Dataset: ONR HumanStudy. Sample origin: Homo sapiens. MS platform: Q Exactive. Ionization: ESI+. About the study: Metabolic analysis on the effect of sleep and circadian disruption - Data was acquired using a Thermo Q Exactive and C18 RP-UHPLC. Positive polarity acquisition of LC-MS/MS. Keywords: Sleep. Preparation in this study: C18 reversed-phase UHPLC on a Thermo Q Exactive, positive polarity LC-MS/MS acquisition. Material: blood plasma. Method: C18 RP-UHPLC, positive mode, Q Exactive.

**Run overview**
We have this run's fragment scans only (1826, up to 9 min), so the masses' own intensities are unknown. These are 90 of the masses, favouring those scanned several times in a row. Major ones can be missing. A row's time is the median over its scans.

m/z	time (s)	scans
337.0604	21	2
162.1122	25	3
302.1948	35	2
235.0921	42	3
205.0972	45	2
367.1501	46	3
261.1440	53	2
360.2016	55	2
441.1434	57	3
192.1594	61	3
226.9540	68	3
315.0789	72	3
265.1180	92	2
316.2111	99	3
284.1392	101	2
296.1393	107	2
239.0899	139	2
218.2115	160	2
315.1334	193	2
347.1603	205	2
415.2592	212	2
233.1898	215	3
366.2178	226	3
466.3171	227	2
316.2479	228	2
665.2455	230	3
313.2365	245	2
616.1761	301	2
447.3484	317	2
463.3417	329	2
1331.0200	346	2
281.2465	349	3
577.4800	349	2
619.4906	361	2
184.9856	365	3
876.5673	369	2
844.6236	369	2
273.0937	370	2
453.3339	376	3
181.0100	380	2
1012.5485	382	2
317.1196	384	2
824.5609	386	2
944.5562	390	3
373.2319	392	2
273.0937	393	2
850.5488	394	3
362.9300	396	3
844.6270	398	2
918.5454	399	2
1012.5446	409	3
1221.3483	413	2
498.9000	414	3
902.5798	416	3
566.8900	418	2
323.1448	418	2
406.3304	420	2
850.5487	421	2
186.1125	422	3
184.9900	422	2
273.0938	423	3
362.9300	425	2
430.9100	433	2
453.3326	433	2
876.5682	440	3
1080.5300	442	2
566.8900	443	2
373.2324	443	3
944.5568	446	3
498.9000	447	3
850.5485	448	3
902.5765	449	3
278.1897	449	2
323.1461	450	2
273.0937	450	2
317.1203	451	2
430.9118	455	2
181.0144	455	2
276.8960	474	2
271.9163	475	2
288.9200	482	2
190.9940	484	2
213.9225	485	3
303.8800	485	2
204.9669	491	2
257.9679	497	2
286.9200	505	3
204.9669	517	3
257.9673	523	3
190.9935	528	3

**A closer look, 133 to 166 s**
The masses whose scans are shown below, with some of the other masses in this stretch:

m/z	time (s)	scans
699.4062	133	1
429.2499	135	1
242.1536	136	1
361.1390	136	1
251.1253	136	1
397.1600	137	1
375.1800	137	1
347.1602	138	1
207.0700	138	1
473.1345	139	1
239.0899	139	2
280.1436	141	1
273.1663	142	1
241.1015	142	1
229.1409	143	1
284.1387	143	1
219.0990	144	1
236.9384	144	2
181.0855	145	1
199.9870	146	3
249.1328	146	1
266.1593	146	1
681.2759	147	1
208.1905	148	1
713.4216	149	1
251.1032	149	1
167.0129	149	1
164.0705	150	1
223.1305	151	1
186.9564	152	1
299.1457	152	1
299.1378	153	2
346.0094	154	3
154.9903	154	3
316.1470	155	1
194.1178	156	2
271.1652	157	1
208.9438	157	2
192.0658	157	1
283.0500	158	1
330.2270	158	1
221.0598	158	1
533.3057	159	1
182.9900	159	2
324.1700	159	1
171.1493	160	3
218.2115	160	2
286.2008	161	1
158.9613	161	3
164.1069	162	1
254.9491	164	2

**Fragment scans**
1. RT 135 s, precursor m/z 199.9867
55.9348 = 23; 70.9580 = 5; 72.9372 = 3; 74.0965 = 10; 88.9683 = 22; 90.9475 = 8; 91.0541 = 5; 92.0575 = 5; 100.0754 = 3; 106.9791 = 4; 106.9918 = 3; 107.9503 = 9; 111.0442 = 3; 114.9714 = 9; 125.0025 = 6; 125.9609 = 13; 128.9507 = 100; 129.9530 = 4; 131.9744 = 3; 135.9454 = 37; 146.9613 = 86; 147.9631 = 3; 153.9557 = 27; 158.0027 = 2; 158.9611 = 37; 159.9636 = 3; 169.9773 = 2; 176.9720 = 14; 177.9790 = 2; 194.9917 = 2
Likely inorganic or metal-containing ion. (p = 0.80)

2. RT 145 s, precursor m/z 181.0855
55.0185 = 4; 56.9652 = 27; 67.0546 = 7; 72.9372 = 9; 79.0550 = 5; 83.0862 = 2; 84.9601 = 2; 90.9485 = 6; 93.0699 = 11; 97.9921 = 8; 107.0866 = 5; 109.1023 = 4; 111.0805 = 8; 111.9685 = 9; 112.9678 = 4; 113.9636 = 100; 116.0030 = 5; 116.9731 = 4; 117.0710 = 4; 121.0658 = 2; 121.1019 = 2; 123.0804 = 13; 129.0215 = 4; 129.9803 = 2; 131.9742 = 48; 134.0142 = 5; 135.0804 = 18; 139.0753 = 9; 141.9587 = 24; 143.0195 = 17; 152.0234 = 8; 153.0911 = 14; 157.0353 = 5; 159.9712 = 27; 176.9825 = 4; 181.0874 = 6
Best ion formula, uncertain: C10H13O3+. Much of the strong signal is not assigned to this ion.

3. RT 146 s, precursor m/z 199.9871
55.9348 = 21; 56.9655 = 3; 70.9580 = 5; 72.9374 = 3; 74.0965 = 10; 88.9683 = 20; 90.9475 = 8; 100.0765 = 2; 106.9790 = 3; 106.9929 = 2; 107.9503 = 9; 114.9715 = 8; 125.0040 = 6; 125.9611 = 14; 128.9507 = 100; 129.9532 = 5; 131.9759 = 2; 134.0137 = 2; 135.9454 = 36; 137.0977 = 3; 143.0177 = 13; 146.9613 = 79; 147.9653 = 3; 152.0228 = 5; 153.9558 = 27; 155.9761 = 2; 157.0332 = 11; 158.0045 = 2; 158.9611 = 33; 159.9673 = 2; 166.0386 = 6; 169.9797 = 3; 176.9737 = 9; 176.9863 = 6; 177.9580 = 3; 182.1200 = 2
Likely inorganic or metal-containing ion. (p = 0.80)

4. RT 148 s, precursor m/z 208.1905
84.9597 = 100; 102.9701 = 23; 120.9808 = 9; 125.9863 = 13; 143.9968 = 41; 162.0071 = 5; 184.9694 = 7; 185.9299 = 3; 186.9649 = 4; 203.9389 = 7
Best ion formula, uncertain: C10H26NO3+. This spectrum alone may not be enough to confirm it. Much of the strong signal is not assigned to this ion.

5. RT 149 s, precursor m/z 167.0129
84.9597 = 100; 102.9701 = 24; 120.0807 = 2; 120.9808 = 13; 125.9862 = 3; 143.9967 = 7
Likely inorganic or metal-containing ion. (p = 0.80)

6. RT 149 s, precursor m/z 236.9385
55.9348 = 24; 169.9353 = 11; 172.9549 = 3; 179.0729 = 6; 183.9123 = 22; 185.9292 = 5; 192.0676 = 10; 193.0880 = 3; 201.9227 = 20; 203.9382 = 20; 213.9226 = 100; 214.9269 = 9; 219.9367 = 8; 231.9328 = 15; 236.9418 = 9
Likely inorganic or metal-containing ion. (p = 0.80)

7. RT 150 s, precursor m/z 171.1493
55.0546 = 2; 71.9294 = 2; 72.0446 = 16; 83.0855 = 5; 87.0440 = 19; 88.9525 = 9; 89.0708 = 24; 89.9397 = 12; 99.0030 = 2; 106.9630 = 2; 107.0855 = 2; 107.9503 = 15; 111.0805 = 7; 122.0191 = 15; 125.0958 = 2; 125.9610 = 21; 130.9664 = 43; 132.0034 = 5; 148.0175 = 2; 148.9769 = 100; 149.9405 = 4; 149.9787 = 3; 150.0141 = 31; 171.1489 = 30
Best ion formula, uncertain: C9H19N2O+. This scan alone may not settle the call. Much of the strong signal is not assigned to this ion.

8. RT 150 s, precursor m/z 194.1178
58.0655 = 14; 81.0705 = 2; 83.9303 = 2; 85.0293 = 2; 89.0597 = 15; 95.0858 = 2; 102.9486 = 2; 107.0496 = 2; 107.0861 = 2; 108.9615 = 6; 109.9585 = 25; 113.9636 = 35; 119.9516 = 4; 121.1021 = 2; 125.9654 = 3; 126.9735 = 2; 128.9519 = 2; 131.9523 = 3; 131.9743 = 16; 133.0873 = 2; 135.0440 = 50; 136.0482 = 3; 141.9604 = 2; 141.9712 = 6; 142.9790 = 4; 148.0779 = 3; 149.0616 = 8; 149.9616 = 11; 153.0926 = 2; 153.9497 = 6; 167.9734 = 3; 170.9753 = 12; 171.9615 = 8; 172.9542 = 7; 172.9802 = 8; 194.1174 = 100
Best ion formula, uncertain: C11H16NO2+.

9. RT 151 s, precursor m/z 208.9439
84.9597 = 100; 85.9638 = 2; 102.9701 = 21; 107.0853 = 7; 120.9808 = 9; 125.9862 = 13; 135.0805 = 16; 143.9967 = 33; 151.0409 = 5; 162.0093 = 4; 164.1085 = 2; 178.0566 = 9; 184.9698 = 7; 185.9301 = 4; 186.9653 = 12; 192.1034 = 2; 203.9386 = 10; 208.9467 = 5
Likely inorganic or metal-containing ion. (p = 0.80)

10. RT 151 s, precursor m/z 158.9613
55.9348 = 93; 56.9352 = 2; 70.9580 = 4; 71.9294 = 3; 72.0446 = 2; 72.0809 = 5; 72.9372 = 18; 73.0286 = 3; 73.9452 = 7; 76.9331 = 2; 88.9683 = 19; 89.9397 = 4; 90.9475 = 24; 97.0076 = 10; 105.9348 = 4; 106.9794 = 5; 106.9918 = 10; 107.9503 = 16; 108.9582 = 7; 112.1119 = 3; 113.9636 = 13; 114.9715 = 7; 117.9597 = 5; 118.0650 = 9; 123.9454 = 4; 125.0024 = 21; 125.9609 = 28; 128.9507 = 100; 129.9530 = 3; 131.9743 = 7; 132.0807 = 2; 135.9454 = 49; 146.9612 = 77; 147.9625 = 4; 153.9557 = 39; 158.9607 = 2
Likely salt cluster ion. (p = 0.80)

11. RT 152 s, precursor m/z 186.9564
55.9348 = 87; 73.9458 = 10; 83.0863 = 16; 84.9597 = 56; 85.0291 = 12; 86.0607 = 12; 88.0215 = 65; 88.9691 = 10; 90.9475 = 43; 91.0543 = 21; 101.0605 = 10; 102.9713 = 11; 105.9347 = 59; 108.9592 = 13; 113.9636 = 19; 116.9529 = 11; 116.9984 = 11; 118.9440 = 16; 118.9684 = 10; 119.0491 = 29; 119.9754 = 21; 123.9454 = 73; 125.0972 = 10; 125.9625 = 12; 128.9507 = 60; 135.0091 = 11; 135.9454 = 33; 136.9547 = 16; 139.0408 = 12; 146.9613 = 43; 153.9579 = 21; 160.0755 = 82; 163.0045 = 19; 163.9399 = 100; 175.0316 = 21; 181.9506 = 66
Likely inorganic or metal-containing ion. (p = 0.80)

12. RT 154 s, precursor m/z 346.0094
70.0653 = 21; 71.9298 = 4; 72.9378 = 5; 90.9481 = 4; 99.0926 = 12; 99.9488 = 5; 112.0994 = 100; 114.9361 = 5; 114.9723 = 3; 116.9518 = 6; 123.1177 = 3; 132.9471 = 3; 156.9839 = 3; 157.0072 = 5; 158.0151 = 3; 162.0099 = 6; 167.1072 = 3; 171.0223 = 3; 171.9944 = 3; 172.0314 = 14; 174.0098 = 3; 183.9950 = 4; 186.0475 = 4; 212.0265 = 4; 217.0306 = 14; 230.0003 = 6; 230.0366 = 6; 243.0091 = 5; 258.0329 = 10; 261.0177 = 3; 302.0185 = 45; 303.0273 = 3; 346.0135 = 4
Reads as iron adduct ion (FeC10H14N2O8+). This scan alone may not settle the call. (p = 0.67)

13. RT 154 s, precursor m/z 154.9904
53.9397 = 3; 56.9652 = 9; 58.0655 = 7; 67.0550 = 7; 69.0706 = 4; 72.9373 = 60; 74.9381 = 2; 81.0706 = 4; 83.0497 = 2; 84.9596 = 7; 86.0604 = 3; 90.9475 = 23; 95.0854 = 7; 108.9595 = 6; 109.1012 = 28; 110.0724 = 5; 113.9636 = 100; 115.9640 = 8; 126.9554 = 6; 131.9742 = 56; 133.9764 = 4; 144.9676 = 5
Likely inorganic or metal-containing ion. (p = 0.80)

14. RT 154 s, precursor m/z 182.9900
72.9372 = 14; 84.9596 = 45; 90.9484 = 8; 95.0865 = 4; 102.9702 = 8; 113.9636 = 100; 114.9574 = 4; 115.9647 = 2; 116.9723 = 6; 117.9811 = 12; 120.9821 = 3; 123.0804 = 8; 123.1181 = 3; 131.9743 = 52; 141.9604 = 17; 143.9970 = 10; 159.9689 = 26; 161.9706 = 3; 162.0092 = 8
Likely inorganic or metal-containing ion. (p = 0.80)

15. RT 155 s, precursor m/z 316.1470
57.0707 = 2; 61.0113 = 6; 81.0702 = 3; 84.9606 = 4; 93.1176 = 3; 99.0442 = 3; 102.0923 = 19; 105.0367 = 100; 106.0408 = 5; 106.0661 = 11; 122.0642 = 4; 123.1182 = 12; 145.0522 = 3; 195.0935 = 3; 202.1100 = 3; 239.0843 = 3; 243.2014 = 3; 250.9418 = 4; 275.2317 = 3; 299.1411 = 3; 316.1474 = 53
Ranked ion formulas (unconfirmed): C17H22N3OS+ 0.60. Top candidate: [M+H]+ of C17H21N3OS. Assuming C17H22N3OS+: assigned ions: 106.0661 C7H8N+, 105.0367 C4H9OS+, 102.0923 C5H12NO+, 61.0113 C2H5S+.

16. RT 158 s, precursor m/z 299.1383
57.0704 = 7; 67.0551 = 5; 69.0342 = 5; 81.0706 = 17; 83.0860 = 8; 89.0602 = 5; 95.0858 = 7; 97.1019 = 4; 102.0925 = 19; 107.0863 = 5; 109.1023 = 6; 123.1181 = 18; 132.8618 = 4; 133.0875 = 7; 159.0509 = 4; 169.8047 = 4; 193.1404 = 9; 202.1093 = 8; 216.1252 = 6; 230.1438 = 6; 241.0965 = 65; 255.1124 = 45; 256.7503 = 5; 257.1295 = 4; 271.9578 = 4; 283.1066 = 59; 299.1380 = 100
Likely formula C17H18N2O3 ([M+H]+, ion C17H19N2O3+). (p = 0.78).
Candidates for C17H18N2O3 [M+H]+, with the chance of each:
32% COc1c2c(cc3c(C)cc(=O)n(C)c13)c(C)cc(=O)n2C
4% 1-[2-(2,4-dimethoxyphenyl)-3H-benzimidazol-5-yl]ethanol, COc1ccc(-c2nc3ccc(C(C)O)cc3[nH]2)c(OC)c1
64% something else
Assigned peaks:
57.0704: C4H9+
67.0551: C5H7+
69.0342: C4H5O+
81.0706: C6H9+
83.0860: C6H11+
95.0858: C7H11+
97.1019: C7H13+
107.0863: C8H11+
202.1093: C12H14N2O+•
241.0965: C14H13N2O2+
255.1124: C15H15N2O2+
257.1295: C15H17N2O2+
283.1066: C16H15N2O3+
299.1380: C17H19N2O3+ precursor

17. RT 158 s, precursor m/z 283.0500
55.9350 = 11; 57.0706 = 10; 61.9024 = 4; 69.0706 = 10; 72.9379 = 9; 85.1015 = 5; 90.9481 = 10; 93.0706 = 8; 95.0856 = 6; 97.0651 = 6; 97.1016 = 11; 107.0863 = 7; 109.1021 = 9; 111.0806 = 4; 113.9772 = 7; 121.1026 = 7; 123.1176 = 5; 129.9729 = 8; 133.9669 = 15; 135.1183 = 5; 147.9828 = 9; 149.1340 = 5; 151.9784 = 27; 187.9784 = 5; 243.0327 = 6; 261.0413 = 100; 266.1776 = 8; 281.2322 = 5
Small ions: 107.0863 C8H11+, 97.1016 C7H13+, 97.0651 C6H9O+, 95.0856 C7H11+, 93.0706 C7H9+, 69.0706 C5H9+, 57.0706 C4H9+.

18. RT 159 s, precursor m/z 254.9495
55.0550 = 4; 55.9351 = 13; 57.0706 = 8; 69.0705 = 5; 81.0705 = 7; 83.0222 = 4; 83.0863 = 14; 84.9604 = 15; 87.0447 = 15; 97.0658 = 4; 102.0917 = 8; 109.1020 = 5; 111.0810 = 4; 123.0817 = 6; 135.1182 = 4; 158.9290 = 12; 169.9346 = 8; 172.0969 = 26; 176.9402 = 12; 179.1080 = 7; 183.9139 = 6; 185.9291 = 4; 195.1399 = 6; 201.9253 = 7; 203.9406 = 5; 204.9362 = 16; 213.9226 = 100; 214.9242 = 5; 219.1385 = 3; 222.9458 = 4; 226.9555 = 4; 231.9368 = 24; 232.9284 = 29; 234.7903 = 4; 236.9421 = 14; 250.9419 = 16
Likely inorganic or metal-containing ion. (p = 0.80)

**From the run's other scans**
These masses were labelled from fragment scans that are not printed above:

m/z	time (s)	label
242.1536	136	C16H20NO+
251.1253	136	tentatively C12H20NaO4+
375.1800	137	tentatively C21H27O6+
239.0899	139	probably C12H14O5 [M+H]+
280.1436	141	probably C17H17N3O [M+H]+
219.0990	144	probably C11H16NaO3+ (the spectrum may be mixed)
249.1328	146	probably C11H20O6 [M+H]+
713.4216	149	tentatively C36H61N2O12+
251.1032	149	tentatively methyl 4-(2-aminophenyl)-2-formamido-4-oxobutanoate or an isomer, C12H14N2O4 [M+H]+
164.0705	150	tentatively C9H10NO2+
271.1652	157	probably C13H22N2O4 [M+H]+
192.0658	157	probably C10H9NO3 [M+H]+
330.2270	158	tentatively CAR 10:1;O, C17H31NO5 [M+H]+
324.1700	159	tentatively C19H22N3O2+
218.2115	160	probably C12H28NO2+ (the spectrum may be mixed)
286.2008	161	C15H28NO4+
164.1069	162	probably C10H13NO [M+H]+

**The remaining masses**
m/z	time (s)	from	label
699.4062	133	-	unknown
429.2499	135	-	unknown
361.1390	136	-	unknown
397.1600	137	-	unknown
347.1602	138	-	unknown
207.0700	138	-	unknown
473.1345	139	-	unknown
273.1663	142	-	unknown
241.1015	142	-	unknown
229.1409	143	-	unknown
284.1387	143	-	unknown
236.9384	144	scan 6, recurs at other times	probably an inorganic or metal-containing ion (perhaps background, or a peak's tail)
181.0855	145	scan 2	tentatively C10H13O3+ (the spectrum may be mixed)
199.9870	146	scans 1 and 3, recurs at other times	probably an inorganic or metal-containing ion (perhaps background, or a peak's tail)
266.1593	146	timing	probably [M+NH4]+ of the molecule that gives 249.1328 (C11H20O6)
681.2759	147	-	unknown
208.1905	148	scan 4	tentatively C10H26NO3+ (the spectrum may be mixed)
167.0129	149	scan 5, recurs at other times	probably an inorganic or metal-containing ion (perhaps background, or a peak's tail)
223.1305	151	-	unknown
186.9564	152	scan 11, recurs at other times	probably an inorganic or metal-containing ion (perhaps background, or a peak's tail)
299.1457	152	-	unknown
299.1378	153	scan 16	probably C17H18N2O3 [M+H]+
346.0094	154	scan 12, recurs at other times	probably an iron adduct ion (perhaps background, or a peak's tail)
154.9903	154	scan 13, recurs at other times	probably an inorganic or metal-containing ion (perhaps background, or a peak's tail)
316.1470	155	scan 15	unknown
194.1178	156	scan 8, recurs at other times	tentatively C11H16NO2+ (perhaps background, or a peak's tail)
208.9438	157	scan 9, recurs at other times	probably an inorganic or metal-containing ion (perhaps background, or a peak's tail)
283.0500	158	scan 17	unknown
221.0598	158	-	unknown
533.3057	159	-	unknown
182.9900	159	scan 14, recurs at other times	probably an inorganic or metal-containing ion (perhaps background, or a peak's tail)
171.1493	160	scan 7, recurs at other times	tentatively C9H19N2O+ (the spectrum may be mixed) (perhaps background, or a peak's tail)
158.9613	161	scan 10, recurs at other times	probably a salt cluster ion (perhaps background, or a peak's tail)
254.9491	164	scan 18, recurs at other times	probably an inorganic or metal-containing ion (perhaps background, or a peak's tail)

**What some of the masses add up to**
- At 146 s, 2 masses probably come from one molecule, C11H20O6: 249.1328 [M+H]+ and 266.1593 [M+NH4]+.